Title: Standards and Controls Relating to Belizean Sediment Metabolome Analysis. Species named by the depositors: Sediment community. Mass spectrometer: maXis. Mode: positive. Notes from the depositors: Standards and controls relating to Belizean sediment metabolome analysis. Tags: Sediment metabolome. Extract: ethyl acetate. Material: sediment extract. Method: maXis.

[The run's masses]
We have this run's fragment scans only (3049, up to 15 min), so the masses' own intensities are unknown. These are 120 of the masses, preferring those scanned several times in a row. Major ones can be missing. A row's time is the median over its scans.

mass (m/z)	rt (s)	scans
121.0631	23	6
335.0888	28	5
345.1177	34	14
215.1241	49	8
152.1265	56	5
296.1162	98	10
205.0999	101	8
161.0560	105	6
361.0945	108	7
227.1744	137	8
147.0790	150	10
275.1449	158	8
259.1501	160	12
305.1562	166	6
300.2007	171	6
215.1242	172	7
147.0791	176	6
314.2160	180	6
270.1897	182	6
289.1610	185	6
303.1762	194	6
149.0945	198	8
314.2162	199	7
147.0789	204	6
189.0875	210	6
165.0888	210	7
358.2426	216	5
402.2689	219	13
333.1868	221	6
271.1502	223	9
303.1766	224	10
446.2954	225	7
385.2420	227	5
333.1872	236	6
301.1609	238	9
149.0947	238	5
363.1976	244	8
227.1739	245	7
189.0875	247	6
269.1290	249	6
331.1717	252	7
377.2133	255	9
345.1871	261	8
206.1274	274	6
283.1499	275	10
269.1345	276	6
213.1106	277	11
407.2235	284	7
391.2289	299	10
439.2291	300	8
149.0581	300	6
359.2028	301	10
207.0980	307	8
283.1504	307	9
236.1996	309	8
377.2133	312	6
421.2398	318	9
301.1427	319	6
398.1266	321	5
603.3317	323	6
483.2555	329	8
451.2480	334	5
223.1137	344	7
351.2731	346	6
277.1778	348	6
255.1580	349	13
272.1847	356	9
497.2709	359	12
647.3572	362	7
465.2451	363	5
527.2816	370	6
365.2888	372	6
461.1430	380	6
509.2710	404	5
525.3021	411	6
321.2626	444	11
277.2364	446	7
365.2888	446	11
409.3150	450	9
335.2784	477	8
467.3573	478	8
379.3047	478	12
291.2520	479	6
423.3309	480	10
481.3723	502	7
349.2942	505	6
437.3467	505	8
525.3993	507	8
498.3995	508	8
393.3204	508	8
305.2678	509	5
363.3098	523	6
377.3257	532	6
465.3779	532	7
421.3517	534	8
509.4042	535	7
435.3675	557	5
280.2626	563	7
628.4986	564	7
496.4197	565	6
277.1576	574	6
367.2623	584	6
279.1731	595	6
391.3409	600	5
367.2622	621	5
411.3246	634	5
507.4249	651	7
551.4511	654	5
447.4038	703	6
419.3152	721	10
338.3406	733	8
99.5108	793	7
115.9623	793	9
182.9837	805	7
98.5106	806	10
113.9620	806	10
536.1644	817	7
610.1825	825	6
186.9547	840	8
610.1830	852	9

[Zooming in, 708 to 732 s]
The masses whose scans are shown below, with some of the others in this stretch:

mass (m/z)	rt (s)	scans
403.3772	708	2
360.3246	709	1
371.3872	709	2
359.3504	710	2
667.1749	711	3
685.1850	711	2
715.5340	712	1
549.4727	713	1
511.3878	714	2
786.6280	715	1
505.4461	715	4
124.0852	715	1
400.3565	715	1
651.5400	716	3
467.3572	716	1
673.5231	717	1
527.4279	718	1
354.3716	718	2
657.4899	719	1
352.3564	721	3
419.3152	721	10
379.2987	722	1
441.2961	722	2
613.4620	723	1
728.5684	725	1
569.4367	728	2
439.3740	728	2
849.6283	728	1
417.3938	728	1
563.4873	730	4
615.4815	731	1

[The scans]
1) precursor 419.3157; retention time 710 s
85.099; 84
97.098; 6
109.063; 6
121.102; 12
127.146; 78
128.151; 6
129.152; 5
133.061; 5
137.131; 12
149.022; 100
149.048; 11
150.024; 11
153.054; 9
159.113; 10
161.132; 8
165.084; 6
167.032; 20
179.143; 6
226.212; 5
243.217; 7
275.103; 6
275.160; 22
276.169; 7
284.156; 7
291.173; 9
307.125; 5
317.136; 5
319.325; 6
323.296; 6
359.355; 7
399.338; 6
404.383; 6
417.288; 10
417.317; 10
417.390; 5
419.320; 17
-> Ion C26H43O4+, likely [M+H]+ of C26H42O4; structure open. Some main peaks are unassigned, so the spectrum may be mixed.

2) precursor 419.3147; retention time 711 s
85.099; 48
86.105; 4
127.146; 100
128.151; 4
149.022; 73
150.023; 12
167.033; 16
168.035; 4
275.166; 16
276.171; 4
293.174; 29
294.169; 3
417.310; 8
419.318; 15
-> The ion is C26H43O4+. This scan alone may not settle the call. Some main peaks are unassigned, so the spectrum may be mixed.

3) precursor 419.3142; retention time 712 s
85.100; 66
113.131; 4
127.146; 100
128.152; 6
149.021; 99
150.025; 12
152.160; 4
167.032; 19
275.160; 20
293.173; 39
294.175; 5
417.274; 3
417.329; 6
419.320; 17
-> The ion is C26H43O4+. This scan alone may not settle the call. Some main peaks are unassigned, so the spectrum may be mixed.

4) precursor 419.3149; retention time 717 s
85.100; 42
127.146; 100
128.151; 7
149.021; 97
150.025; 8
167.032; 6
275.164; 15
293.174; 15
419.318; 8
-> [M+H]+ of C26H42O4; probably Diisononyl phthalate, CC(C)CCCCCCOC(=O)c1ccccc1C(=O)OCCCCCCC(C)C or a near isomer. Confidence 0.71. Class: Benzene and substituted derivatives. This scan alone may not settle the call.
Annotated peaks:
- 85.100 C6H13+
- 127.146 C9H19+
- 149.021 C8H5O3+
- 167.032 C8H7O4+
- 293.174 C17H25O4+

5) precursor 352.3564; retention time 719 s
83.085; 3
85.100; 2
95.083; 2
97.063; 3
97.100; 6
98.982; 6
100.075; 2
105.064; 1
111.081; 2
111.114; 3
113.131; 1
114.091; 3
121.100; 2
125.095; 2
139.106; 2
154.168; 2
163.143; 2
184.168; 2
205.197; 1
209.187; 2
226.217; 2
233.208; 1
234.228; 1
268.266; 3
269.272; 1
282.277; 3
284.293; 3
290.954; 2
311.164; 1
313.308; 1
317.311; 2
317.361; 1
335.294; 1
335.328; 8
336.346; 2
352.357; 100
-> Probably FA 23:1 amide, C23H45NO, as [M+H]+.

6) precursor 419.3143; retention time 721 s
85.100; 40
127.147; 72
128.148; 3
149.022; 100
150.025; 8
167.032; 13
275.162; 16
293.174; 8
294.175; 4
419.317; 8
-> [M+H]+ of C26H42O4; a weak lead is Diisononyl phthalate, CC(C)CCCCCCOC(=O)c1ccccc1C(=O)OCCCCCCC(C)C or something close to it. Confidence 0.64. Class: Benzene and substituted derivatives.
Possible structures for C26H42O4 [M+H]+ (probability):
- 0.44 Diisononyl phthalate, CC(C)CCCCCCOC(=O)c1ccccc1C(=O)OCCCCCCC(C)C
- 0.06 Bis(3,5,5-trimethylhexyl) phthalate, CC(CCOC(=O)c1ccccc1C(=O)OCCC(C)CC(C)(C)C)CC(C)(C)C
- 0.03 Di(2,6-dimethyl-4-heptyl) phthalate, CC(C)CC(CC(C)C)OC(=O)c1ccccc1C(=O)OC(CC(C)C)CC(C)C
- 0.03 bis(4,6-dimethylheptyl) benzene-1,2-dicarboxylate, CC(C)CC(C)CCCOC(=O)c1ccccc1C(=O)OCCCC(C)CC(C)C
- 0.44 not listed
Annotated peaks:
- 127.147 C9H19+
- 149.022 C8H5O3+
- 167.032 C8H7O4+
- 275.162 C17H23O3+
- 293.174 C17H25O4+
- 419.317 C26H43O4+ precursor

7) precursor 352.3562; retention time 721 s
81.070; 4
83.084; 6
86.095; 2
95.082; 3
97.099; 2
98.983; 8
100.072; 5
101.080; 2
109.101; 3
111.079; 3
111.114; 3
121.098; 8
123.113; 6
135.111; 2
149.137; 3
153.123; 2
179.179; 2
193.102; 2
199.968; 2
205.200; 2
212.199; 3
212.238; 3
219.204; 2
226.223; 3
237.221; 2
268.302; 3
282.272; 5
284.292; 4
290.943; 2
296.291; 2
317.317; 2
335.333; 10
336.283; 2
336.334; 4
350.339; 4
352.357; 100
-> Best ion formula, uncertain: C23H46NO+.

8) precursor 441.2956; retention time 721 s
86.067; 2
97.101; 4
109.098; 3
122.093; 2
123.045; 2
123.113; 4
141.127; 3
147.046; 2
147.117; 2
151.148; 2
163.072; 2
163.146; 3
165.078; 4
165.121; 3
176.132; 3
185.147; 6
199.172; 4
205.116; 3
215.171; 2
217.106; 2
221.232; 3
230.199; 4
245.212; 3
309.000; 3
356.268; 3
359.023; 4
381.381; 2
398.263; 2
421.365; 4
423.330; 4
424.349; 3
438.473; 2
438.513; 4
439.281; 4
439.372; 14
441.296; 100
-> Appears at about the same time as scan 4, and together they fit one molecule, C26H42O4, as [M+H]+ there and [M+Na]+ here. So this ion is probably C26H42NaO4+.

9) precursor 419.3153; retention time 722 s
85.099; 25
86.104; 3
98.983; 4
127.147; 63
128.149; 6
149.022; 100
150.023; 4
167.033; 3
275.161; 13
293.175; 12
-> [M+H]+ of C26H42O4; probably Diisononyl phthalate, CC(C)CCCCCCOC(=O)c1ccccc1C(=O)OCCCCCCC(C)C or a near isomer. Confidence 0.73. Class: Benzene and substituted derivatives.
Annotated peaks:
- 127.147 C9H19+
- 149.022 C8H5O3+
- 275.161 C17H23O3+

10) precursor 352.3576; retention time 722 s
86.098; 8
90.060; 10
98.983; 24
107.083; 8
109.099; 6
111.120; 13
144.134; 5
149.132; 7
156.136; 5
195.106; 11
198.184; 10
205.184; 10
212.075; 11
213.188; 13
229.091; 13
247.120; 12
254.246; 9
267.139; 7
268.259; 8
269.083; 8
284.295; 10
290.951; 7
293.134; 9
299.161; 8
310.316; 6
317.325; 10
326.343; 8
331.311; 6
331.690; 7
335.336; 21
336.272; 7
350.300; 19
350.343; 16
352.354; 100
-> Best ion formula, uncertain: C23H46NO+. This scan alone may not settle the call.

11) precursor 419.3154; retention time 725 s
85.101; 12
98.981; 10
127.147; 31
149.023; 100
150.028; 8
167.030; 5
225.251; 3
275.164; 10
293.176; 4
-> Best ion formula, uncertain: C26H43O4+. This scan alone may not settle the call. Confidence 0.83.
Possible structures for C26H42O4 [M+H]+ (probability):
- 0.12 Diisononyl phthalate, CC(C)CCCCCCOC(=O)c1ccccc1C(=O)OCCCCCCC(C)C
- 0.88 not listed
Annotated peaks:
- 85.101 C6H13+
- 127.147 C9H19+
- 149.023 C8H5O3+

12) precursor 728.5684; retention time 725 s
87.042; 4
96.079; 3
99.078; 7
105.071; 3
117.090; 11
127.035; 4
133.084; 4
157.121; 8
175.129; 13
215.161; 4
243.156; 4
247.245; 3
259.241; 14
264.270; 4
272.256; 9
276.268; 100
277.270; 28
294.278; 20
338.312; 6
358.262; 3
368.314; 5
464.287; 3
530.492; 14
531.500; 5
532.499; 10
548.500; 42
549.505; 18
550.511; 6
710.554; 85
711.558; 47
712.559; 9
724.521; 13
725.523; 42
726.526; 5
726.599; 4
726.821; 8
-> [M+H]+ of HexCer 35:2;O3, C41H77NO9. Confidence 0.93.
Annotated peaks:
- 117.090 C6H13O2+
- 157.121 C9H17O2+
- 272.256 C16H34NO2+
- 276.268 C19H34N+
- 294.278 C19H36NO+
- 368.314 C22H42NO3+
- 532.499 C39H64+•
- 548.500 C35H66NO3+
- 710.554 C41H76NO8+ (loss of H2O)
- 711.558 C41H77NO8+•

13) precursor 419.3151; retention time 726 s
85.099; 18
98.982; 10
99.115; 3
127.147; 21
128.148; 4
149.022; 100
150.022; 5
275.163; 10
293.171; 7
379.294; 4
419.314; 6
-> [M+H]+ of C26H42O4; a weak lead is Diisononyl phthalate, CC(C)CCCCCCOC(=O)c1ccccc1C(=O)OCCCCCCC(C)C or something close to it. Confidence 0.59. Class: Benzene and substituted derivatives. This scan alone may not settle the call.
Possible structures for C26H42O4 [M+H]+ (probability):
- 0.39 Diisononyl phthalate, CC(C)CCCCCCOC(=O)c1ccccc1C(=O)OCCCCCCC(C)C
- 0.06 Bis(3,5,5-trimethylhexyl) phthalate, CC(CCOC(=O)c1ccccc1C(=O)OCCC(C)CC(C)(C)C)CC(C)(C)C
- 0.03 Di(2,6-dimethyl-4-heptyl) phthalate, CC(C)CC(CC(C)C)OC(=O)c1ccccc1C(=O)OC(CC(C)C)CC(C)C
- 0.03 bis(4,6-dimethylheptyl) benzene-1,2-dicarboxylate, CC(C)CC(C)CCCOC(=O)c1ccccc1C(=O)OCCCC(C)CC(C)C
- 0.49 not listed
Annotated peaks:
- 127.147 C9H19+
- 149.022 C8H5O3+
- 275.163 C17H23O3+
- 419.314 C26H43O4+ precursor

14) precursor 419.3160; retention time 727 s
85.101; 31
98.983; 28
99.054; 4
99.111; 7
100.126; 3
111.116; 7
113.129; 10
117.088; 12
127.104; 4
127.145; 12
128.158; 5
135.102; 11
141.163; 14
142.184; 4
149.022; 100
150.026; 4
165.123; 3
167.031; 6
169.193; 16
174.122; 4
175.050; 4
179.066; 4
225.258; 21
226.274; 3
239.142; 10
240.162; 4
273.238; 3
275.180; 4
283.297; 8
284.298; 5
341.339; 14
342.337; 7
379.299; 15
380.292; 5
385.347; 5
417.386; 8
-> Best ion formula, uncertain: C26H43O4+. Confidence 0.54. Class: Benzene and substituted derivatives.
Annotated peaks:
- 85.101 C6H13+
- 111.116 C8H15+
- 141.163 C10H21+
- 149.022 C8H5O3+
- 169.193 C12H25+
- 283.297 C19H39O+

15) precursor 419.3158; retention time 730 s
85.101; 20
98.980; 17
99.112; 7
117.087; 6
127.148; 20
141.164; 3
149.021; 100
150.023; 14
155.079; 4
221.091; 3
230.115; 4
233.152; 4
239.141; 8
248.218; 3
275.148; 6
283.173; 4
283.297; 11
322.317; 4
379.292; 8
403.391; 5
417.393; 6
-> Best ion formula, uncertain: C26H43O4+. Some main peaks are unassigned, so the spectrum may be mixed.

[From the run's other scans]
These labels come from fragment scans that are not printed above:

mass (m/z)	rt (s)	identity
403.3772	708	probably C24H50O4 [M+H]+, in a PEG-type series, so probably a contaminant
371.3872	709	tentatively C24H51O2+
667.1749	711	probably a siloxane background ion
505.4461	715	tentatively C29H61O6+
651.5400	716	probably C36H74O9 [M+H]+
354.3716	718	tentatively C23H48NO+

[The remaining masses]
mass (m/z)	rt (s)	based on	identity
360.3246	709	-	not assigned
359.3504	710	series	probably an ethoxylated polymer, one of a series 44.026 Da apart in neutral mass
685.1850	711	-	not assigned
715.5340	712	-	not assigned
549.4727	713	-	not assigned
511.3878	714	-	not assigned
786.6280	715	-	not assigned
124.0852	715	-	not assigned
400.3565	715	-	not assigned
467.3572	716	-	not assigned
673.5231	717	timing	probably [M+Na]+ of the molecule that gives 651.5400 (C36H74O9)
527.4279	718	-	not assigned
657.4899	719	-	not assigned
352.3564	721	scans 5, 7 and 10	likely FA 23:1 amide, C23H45NO [M+H]+, usually a lab contaminant
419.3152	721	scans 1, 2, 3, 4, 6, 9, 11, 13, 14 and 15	likely Diisononyl phthalate or an isomer, C26H42O4 [M+H]+, usually a lab contaminant
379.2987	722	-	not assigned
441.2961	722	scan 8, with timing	probably [M+Na]+ of the molecule that gives 419.3152 (likely Diisononyl phthalate or an isomer), usually a lab contaminant
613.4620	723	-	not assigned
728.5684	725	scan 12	HexCer 35:2;O3, C41H77NO9 [M+H]+
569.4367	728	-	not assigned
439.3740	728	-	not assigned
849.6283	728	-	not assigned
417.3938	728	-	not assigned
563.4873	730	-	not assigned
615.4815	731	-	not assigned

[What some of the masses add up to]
- At 716 s, 2 masses probably come from one molecule, C36H74O9: 651.5400 [M+H]+ and 673.5231 [M+Na]+.
- At 721 s, 2 masses probably come from one molecule, likely Diisononyl phthalate or an isomer (C26H42O4), usually a lab contaminant: 419.3152 [M+H]+ and 441.2961 [M+Na]+.